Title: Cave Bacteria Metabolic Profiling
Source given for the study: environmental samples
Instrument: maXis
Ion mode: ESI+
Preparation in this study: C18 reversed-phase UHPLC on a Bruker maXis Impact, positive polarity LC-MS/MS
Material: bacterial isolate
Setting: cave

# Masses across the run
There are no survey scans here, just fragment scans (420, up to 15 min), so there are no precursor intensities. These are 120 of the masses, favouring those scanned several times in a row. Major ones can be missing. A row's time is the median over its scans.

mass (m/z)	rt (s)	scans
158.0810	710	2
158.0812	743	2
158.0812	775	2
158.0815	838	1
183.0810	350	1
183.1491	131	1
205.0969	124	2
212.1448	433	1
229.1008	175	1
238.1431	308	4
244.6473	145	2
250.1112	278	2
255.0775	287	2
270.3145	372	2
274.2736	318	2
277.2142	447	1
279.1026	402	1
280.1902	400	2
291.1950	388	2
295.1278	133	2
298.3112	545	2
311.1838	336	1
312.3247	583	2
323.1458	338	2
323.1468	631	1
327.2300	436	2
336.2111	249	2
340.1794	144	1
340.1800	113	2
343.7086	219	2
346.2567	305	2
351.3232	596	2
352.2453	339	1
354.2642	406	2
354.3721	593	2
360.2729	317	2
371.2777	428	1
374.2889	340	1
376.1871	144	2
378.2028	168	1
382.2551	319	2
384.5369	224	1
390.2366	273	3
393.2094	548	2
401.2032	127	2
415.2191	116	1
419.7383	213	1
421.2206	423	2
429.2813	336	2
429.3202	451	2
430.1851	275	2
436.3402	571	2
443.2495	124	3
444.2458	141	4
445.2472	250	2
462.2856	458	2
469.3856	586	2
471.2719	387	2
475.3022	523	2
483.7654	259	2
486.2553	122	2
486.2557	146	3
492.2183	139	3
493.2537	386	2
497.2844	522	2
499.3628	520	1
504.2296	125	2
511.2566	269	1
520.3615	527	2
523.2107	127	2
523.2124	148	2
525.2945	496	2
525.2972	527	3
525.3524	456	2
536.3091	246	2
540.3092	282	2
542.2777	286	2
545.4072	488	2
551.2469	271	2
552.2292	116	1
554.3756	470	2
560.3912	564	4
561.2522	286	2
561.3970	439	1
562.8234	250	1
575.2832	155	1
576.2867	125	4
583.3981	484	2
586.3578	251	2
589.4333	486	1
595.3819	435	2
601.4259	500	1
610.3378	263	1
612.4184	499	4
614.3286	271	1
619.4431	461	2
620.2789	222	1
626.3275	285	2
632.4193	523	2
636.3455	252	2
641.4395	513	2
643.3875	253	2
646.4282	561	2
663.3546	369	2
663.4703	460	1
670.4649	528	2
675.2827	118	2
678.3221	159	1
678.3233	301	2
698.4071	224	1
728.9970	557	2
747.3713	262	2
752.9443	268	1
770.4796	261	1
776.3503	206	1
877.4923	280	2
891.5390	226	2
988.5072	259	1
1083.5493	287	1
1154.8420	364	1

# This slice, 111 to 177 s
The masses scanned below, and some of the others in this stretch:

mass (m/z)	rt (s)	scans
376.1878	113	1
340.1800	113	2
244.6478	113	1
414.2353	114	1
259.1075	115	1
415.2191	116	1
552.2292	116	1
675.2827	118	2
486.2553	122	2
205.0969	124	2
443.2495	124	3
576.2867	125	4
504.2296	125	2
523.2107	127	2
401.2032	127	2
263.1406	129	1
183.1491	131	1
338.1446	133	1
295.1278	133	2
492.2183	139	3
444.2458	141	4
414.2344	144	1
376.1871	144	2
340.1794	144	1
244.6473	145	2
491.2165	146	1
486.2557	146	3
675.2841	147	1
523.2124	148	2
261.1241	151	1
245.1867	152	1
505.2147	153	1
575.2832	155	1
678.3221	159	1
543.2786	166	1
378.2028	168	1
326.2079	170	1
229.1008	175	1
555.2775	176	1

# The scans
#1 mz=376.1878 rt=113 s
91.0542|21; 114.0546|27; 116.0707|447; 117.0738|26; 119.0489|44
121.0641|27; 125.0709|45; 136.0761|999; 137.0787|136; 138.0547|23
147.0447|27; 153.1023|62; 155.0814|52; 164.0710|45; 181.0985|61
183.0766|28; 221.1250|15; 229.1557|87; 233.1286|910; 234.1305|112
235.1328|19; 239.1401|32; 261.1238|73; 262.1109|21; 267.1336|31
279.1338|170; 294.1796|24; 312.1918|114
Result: [M+H]+ of C19H25N3O5; a weak lead is Pro-Tyr-Pro, O=C(NC(Cc1ccc(O)cc1)C(=O)N1CCCC1C(=O)O)C1CCCN1 or something close to it.
Fragment ions:
  116.0707 C5H10NO2+
  119.0489 C8H7O+
  125.0709 C6H9N2O+
  136.0761 C8H10NO+
  153.1023 C8H13N2O+
  155.0814 C7H11N2O2+
  164.0710 C9H10NO2+
  181.0985 C9H13N2O2+
  229.1557 C11H21N2O3+
  233.1286 C13H17N2O2+
  261.1238 C14H17N2O3+
  279.1338 C14H19N2O4+ loss of C5H7NO

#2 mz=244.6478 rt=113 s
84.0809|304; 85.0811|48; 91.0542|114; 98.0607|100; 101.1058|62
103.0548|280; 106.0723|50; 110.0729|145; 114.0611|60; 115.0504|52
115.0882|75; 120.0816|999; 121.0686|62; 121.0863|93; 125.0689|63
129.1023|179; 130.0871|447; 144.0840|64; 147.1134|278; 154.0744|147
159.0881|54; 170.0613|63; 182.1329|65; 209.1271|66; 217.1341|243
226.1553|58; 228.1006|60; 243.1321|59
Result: Not annotated.

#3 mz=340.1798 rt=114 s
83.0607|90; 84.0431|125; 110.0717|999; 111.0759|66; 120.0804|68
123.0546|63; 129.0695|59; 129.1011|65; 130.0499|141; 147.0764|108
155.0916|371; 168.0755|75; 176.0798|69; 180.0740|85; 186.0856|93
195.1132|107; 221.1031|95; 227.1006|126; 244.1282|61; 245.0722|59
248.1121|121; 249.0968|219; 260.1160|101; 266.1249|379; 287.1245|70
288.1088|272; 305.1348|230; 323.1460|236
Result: Reads as metal adduct ion.

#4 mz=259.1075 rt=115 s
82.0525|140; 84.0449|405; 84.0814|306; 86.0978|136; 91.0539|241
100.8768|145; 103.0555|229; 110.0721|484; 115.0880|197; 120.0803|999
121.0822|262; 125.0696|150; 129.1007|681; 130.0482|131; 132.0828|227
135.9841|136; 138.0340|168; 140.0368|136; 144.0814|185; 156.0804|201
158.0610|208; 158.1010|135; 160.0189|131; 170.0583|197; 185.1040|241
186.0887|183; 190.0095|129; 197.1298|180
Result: Best ion formula, uncertain: C14H15N2O3+. Another ion of the same compound would help confirm this.

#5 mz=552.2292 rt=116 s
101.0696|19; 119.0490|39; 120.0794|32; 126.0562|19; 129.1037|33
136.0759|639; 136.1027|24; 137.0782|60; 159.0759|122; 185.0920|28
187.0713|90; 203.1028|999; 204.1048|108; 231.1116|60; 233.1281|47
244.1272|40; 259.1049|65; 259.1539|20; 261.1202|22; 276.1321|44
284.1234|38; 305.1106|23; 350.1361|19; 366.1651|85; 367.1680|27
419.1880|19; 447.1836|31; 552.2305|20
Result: [M+H]+ of C24H33N5O10; a weak lead is CC(NC(=O)C(N)CC(=O)O)C(=O)NC(Cc1ccc(O)cc1)C(=O)N1CCCC1C(=O)NC(CO)C(=O)O or something close to it.
Fragment ions:
  136.0759 C8H10NO+
  159.0759 C6H11N2O3+
  187.0713 C7H11N2O4+
  203.1028 C8H15N2O4+
  233.1281 C13H17N2O2+
  552.2305 C24H34N5O10+ (precursor)

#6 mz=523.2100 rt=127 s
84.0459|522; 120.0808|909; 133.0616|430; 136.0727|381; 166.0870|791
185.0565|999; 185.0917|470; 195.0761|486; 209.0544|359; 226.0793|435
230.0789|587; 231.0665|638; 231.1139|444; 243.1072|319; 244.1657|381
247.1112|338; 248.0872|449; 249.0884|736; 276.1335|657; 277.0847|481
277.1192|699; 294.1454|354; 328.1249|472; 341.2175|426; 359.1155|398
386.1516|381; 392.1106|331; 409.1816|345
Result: Best ion formula, uncertain: C22H31N6O9+. A better scan would help confirm this.
Ranked candidates for C22H30N6O9 [M+H]+:
  10% NC(=O)CCC(NC(=O)C(CC(=O)O)NC(=O)C(N)CC(N)=O)C(=O)NC(Cc1ccccc1)C(=O)O (in silico)
  90% something else
Fragment ions:
  84.0459 C4H6NO+
  120.0808 C8H10N+
  133.0616 C4H9N2O3+
  136.0727 C3H10N3O3+
  166.0870 C9H12NO2+
  185.0917 C8H13N2O3+
  195.0761 C9H11N2O3+
  231.1139 C13H15N2O2+
  244.1657 C11H22N3O3+
  247.1112 C18H15O+
  248.0872 C8H14N3O6+
  294.1454 C14H20N3O4+
  328.1249 C12H18N5O6+
  386.1516 C16H24N3O8+
  392.1106 C17H18N3O8+

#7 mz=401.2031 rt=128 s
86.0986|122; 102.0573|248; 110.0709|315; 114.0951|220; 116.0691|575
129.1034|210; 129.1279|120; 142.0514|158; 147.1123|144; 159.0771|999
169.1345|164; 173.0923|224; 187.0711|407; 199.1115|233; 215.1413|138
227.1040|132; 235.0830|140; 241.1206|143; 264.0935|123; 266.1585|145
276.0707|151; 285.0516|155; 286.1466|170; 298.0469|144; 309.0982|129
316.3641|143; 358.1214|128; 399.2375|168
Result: Ion C17H29N4O7+, likely [M+H]+ of C17H28N4O7; structure open. A better scan would help confirm this.
Fragment ions:
  110.0709 C5H8N3+
  129.1034 C6H13N2O+
  129.1279 C8H17O+
  142.0514 C6H8NO3+
  147.1123 C6H15N2O2+
  159.0771 C6H11N2O3+
  169.1345 C9H17N2O+
  173.0923 C7H13N2O3+
  187.0711 C7H11N2O4+
  199.1115 C14H15O+
  227.1040 C10H15N2O4+
  235.0830 C9H15O7+
  266.1585 C11H24NO6+

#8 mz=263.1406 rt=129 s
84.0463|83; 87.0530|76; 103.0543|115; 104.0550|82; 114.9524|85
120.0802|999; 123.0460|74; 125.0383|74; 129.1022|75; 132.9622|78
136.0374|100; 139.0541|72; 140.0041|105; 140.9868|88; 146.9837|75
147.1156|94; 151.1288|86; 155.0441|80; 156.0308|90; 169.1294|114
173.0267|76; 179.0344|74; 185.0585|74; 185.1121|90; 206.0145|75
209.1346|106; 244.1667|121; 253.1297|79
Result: Best ion formula, uncertain: C14H19N2O3+.
Fragment ions:
  84.0463 C4H6NO+
  103.0543 C8H7+
  120.0802 C8H10N+
  123.0460 C7H7O2+
  129.1022 C6H13N2O+
  139.0541 C11H7+
  147.1156 C11H15+
  155.0441 C6H7N2O3+
  185.0585 C12H9O2+

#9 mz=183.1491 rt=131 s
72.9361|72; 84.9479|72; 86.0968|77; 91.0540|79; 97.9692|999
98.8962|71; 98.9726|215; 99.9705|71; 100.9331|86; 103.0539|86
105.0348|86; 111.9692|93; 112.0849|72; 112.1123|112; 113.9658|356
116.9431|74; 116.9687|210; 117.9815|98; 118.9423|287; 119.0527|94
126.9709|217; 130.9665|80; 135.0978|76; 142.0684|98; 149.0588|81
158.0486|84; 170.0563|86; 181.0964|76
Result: Low-mass fragments fit 112.1123 C7H14N+, 86.0968 C5H12N+.

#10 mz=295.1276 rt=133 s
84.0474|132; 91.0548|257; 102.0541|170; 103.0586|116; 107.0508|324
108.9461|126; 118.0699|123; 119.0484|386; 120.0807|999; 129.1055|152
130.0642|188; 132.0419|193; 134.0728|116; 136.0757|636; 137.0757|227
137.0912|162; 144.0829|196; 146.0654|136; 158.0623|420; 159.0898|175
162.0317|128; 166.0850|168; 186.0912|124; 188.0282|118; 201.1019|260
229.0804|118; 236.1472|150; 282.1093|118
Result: Best ion formula, uncertain: C14H19N2O5+.
Ranked candidates for C14H18N2O5 [M+H]+:
  24% Glutamylphenylalanine, NC(CCC(=O)NC(Cc1ccccc1)C(=O)O)C(=O)O
  4% YHP dipeptide, NC(Cc1ccc(O)cc1)C(=O)N1CC(O)CC1C(=O)O
  72% something else
Fragment ions:
  91.0548 C7H7+
  102.0541 C4H8NO2+
  107.0508 C7H7O+
  119.0484 C8H7O+
  120.0807 C8H10N+
  130.0642 C9H8N+
  136.0757 C8H10NO+
  137.0912 C4H13N2O3+
  166.0850 C9H12NO2+
  186.0912 C12H12NO+
  201.1019 C12H13N2O+ loss of C2H6O4
  229.0804 C9H13N2O5+ loss of C5H6

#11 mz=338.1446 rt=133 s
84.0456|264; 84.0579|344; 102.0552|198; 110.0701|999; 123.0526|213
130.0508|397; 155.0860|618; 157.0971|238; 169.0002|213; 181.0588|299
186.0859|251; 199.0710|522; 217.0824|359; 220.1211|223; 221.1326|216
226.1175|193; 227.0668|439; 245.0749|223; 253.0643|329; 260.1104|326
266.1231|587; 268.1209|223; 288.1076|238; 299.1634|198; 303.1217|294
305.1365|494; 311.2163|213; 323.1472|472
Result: Low-mass fragments fit 102.0552 C4H8NO2+, 84.0456 C4H6NO+.

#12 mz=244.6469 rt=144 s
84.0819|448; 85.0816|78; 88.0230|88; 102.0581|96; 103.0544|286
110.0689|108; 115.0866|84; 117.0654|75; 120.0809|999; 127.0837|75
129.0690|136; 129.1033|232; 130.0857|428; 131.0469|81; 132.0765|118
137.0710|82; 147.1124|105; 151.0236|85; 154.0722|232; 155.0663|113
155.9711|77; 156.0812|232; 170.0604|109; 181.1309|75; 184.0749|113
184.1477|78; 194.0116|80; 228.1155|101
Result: Not annotated.

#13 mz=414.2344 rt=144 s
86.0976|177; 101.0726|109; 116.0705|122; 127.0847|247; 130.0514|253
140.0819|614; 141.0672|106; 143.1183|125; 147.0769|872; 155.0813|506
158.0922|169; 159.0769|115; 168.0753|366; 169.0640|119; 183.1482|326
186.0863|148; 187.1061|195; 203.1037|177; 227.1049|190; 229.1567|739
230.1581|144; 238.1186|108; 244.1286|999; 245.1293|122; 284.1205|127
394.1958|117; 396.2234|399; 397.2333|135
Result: Best ion formula, uncertain: C18H32N5O6+.
Fragment ions:
  86.0976 C5H12N+
  101.0726 C4H9N2O+
  116.0705 C5H10NO2+
  130.0514 C5H8NO3+
  140.0819 C6H10N3O+
  141.0672 C6H9N2O2+
  143.1183 C7H15N2O+
  147.0769 C5H11N2O3+
  155.0813 C7H11N2O2+
  158.0922 C6H12N3O2+
  159.0769 C6H11N2O3+
  168.0753 C7H10N3O2+
  169.0640 C12H9O+
  183.1482 C10H19N2O+
  186.0863 C7H12N3O3+
  203.1037 C8H15N2O4+
  238.1186 C11H16N3O3+
  244.1286 C10H18N3O4+
  396.2234 C18H30N5O5+ loss of H2O

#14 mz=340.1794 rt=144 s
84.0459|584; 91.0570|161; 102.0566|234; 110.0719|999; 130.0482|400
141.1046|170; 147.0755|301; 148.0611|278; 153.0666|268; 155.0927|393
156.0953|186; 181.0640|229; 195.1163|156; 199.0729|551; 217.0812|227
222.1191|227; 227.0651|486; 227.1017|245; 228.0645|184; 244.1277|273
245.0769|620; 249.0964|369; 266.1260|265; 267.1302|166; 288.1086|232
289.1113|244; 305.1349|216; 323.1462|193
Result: Low-mass fragments fit 102.0566 C4H8NO2+, 84.0459 C4H6NO+.

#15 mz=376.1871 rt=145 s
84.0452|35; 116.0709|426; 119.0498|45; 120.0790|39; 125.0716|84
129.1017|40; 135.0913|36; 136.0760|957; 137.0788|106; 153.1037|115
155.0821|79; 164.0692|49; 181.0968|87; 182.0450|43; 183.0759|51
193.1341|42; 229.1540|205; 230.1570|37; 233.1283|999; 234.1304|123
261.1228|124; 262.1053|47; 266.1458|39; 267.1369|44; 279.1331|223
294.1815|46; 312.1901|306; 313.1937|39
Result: [M+H]+ of C19H25N3O5; a weak lead is Pro-Tyr-Pro, O=C(NC(Cc1ccc(O)cc1)C(=O)N1CCCC1C(=O)O)C1CCCN1 or something close to it. A better scan would help confirm this.
Ranked candidates for C19H25N3O5 [M+H]+:
  23% Pro-Tyr-Pro, O=C(NC(Cc1ccc(O)cc1)C(=O)N1CCCC1C(=O)O)C1CCCN1
  3% Tyr-Pro-Pro, NC(Cc1ccc(O)cc1)C(=O)N1CCCC1C(=O)N1CCCC1C(=O)O
  74% something else
Fragment ions:
  116.0709 C5H10NO2+
  119.0498 C8H7O+
  125.0716 C6H9N2O+
  129.1017 C6H13N2O+
  136.0760 C8H10NO+
  153.1037 C8H13N2O+
  155.0821 C7H11N2O2+
  164.0692 C9H10NO2+
  181.0968 C9H13N2O2+
  182.0450 C8H8NO4+
  183.0759 C8H11N2O3+
  193.1341 C11H17N2O+
  229.1540 C11H21N2O3+
  233.1283 C13H17N2O2+
  261.1228 C14H17N2O3+
  262.1053 C14H16NO4+
  279.1331 C14H19N2O4+ loss of C5H7NO
  294.1815 C15H24N3O3+ loss of C4H2O2

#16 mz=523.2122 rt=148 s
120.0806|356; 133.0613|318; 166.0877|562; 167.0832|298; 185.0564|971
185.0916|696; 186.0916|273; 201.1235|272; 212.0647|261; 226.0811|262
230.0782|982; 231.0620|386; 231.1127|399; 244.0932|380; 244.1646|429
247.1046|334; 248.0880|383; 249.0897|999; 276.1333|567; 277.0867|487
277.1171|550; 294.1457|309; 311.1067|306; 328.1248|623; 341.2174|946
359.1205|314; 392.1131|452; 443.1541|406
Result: Ion C22H31N6O9+, likely [M+H]+ of C22H30N6O9; structure open.
Ranked candidates for C22H30N6O9 [M+H]+:
  20% NC(=O)CCC(NC(=O)C(CC(=O)O)NC(=O)C(N)CC(N)=O)C(=O)NC(Cc1ccccc1)C(=O)O (in silico)
  80% something else
Fragment ions:
  120.0806 C8H10N+
  133.0613 C4H9N2O3+
  166.0877 C9H12NO2+
  167.0832 C8H11N2O2+
  185.0916 C8H13N2O3+
  186.0916 C12H12NO+
  201.1235 C9H17N2O3+
  226.0811 C9H12N3O4+
  230.0782 C8H12N3O5+
  231.1127 C13H15N2O2+
  244.0932 C9H14N3O5+
  244.1646 C11H22N3O3+
  247.1046 C8H15N4O5+
  248.0880 C8H14N3O6+
  328.1248 C12H18N5O6+

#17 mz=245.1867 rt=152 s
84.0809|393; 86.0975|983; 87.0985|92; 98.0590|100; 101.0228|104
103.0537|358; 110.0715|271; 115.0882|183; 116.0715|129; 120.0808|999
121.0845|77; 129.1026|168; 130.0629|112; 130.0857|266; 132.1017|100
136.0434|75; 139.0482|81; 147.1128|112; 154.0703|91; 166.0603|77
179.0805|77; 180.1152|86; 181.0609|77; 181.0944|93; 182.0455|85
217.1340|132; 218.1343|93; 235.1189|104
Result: Best ion formula, uncertain: C12H25N2O3+. A better scan would help confirm this.
Fragment ions:
  84.0809 C5H10N+
  86.0975 C5H12N+
  98.0590 C5H8NO+
  101.0228 C4H5O3+
  103.0537 C8H7+
  115.0882 C5H11N2O+
  116.0715 C5H10NO2+
  120.0808 C8H10N+
  129.1026 C6H13N2O+
  130.0857 C6H12NO2+
  132.1017 C6H14NO2+
  147.1128 C6H15N2O2+ loss of C6H10O

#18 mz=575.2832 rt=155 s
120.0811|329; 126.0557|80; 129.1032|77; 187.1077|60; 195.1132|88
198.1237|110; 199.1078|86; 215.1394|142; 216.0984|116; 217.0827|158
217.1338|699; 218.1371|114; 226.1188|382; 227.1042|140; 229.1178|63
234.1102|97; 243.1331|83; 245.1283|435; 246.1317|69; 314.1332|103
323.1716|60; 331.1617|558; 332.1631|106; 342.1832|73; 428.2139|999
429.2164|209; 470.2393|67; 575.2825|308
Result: [M+H]+ of C27H38N6O8; probably NC(=O)CCC(NC(=O)C1CCCN1C(=O)C1CCCN1C(=O)C(N)Cc1ccccc1)C(=O)NC(CO)C(=O)O or a near isomer. Likely class: Polypeptides.
Fragment ions:
  120.0811 C8H10N+
  126.0557 C6H8NO2+
  129.1032 C6H13N2O+
  187.1077 C8H15N2O3+
  195.1132 C10H15N2O2+
  198.1237 C9H16N3O2+
  199.1078 C9H15N2O3+
  215.1394 C10H19N2O3+
  216.0984 C8H14N3O4+
  217.1338 C13H17N2O+
  226.1188 C10H16N3O3+
  245.1283 C14H17N2O2+
  470.2393 C24H32N5O5+
  575.2825 C27H39N6O8+ (precursor)

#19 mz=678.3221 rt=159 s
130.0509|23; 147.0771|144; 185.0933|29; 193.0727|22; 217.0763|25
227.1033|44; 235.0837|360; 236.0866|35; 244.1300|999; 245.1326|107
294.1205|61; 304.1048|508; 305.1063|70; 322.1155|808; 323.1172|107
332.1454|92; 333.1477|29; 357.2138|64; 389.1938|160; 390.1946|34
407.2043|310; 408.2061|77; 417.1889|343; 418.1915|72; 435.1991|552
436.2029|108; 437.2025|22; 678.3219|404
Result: Best ion formula, uncertain: C29H44N9O10+.
Fragment ions:
  147.0771 C5H11N2O3+
  678.3219 C29H44N9O10+ (precursor)

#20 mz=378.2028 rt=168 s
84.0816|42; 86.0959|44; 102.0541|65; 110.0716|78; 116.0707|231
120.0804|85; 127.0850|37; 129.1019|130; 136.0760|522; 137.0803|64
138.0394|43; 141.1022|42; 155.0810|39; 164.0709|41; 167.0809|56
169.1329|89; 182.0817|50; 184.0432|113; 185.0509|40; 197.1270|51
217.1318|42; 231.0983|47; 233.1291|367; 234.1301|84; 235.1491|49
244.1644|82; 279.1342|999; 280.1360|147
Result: [M+H]+ of C19H27N3O5; a weak lead is Val-Pro-Tyr, CC(C)C(N)C(=O)N1CCCC1C(=O)NC(Cc1ccc(O)cc1)C(=O)O or something close to it. Likely class: Carboxylic acids and derivatives.
Fragment ions:
  84.0816 C5H10N+
  86.0959 C5H12N+
  102.0541 C4H8NO2+
  110.0716 C5H8N3+
  116.0707 C5H10NO2+
  120.0804 C8H10N+
  129.1019 C6H13N2O+
  136.0760 C8H10NO+
  138.0394 C3H8NO5+
  141.1022 C7H13N2O+
  164.0709 C9H10NO2+
  167.0809 C8H11N2O2+
  169.1329 C9H17N2O+
  182.0817 C9H12NO3+
  197.1270 C10H17N2O2+
  217.1318 C13H17N2O+
  231.0983 C9H15N2O5+
  233.1291 C13H17N2O2+
  235.1491 C18H19+
  244.1644 C11H22N3O3+
  279.1342 C14H19N2O4+ loss of C5H9NO

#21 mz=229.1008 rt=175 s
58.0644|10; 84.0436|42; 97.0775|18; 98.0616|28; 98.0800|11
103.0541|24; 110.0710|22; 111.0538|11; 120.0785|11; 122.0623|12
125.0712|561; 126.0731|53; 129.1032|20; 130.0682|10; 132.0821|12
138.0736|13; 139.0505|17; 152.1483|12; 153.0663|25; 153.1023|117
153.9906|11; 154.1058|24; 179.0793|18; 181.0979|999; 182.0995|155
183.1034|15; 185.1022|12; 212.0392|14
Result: [M+H]+ of C10H16N2O2S; a weak lead is cyclo(methionylpropyl), CSCCC1NC(=O)C2CCCN2C1=O or something close to it.
Fragment ions:
  84.0436 C4H6NO+
  125.0712 C6H9N2O+
  153.1023 C8H13N2O+ loss of C2H4OS
  181.0979 C9H13N2O2+ loss of CH4S

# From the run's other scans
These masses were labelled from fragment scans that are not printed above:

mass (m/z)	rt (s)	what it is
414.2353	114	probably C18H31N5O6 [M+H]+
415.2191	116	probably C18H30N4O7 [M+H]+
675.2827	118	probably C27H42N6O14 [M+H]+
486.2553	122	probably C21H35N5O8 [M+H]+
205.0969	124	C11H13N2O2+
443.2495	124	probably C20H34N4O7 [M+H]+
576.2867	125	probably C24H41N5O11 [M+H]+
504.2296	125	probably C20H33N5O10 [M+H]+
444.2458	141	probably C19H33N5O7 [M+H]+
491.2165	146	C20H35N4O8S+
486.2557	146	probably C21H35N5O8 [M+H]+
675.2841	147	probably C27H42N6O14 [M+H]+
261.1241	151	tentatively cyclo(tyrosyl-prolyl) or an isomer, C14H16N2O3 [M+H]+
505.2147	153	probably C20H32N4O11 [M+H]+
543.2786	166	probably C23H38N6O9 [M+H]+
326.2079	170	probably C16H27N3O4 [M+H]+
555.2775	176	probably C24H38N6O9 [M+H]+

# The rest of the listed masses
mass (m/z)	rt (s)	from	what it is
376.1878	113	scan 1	tentatively Pro-Tyr-Pro or an isomer, C19H25N3O5 [M+H]+
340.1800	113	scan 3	probably a metal adduct ion
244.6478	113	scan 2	unknown
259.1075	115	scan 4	tentatively C14H15N2O3+
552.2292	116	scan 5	tentatively CC(NC(=O)C(N)CC(=O)O)C(=O)NC(Cc1ccc(O)cc1)C(=O)N1CCCC1C(=O)NC(CO)C(=O)O or an isomer, C24H33N5O10 [M+H]+
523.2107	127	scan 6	tentatively C22H31N6O9+
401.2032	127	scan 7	probably C17H28N4O7 [M+H]+
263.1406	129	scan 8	tentatively C14H19N2O3+
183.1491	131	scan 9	unknown
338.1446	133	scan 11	unknown
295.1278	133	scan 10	tentatively C14H19N2O5+
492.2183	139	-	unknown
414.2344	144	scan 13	tentatively C18H32N5O6+
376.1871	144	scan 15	tentatively Pro-Tyr-Pro or an isomer, C19H25N3O5 [M+H]+
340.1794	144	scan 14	unknown
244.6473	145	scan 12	unknown
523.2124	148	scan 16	probably C22H30N6O9 [M+H]+
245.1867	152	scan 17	tentatively C12H25N2O3+
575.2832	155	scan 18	likely NC(=O)CCC(NC(=O)C1CCCN1C(=O)C1CCCN1C(=O)C(N)Cc1ccccc1)C(=O)NC(CO)C(=O)O or an isomer, C27H38N6O8 [M+H]+
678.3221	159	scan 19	tentatively C29H44N9O10+
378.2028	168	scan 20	tentatively Val-Pro-Tyr or an isomer, C19H27N3O5 [M+H]+
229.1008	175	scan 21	tentatively cyclo(methionylpropyl) or an isomer, C10H16N2O2S [M+H]+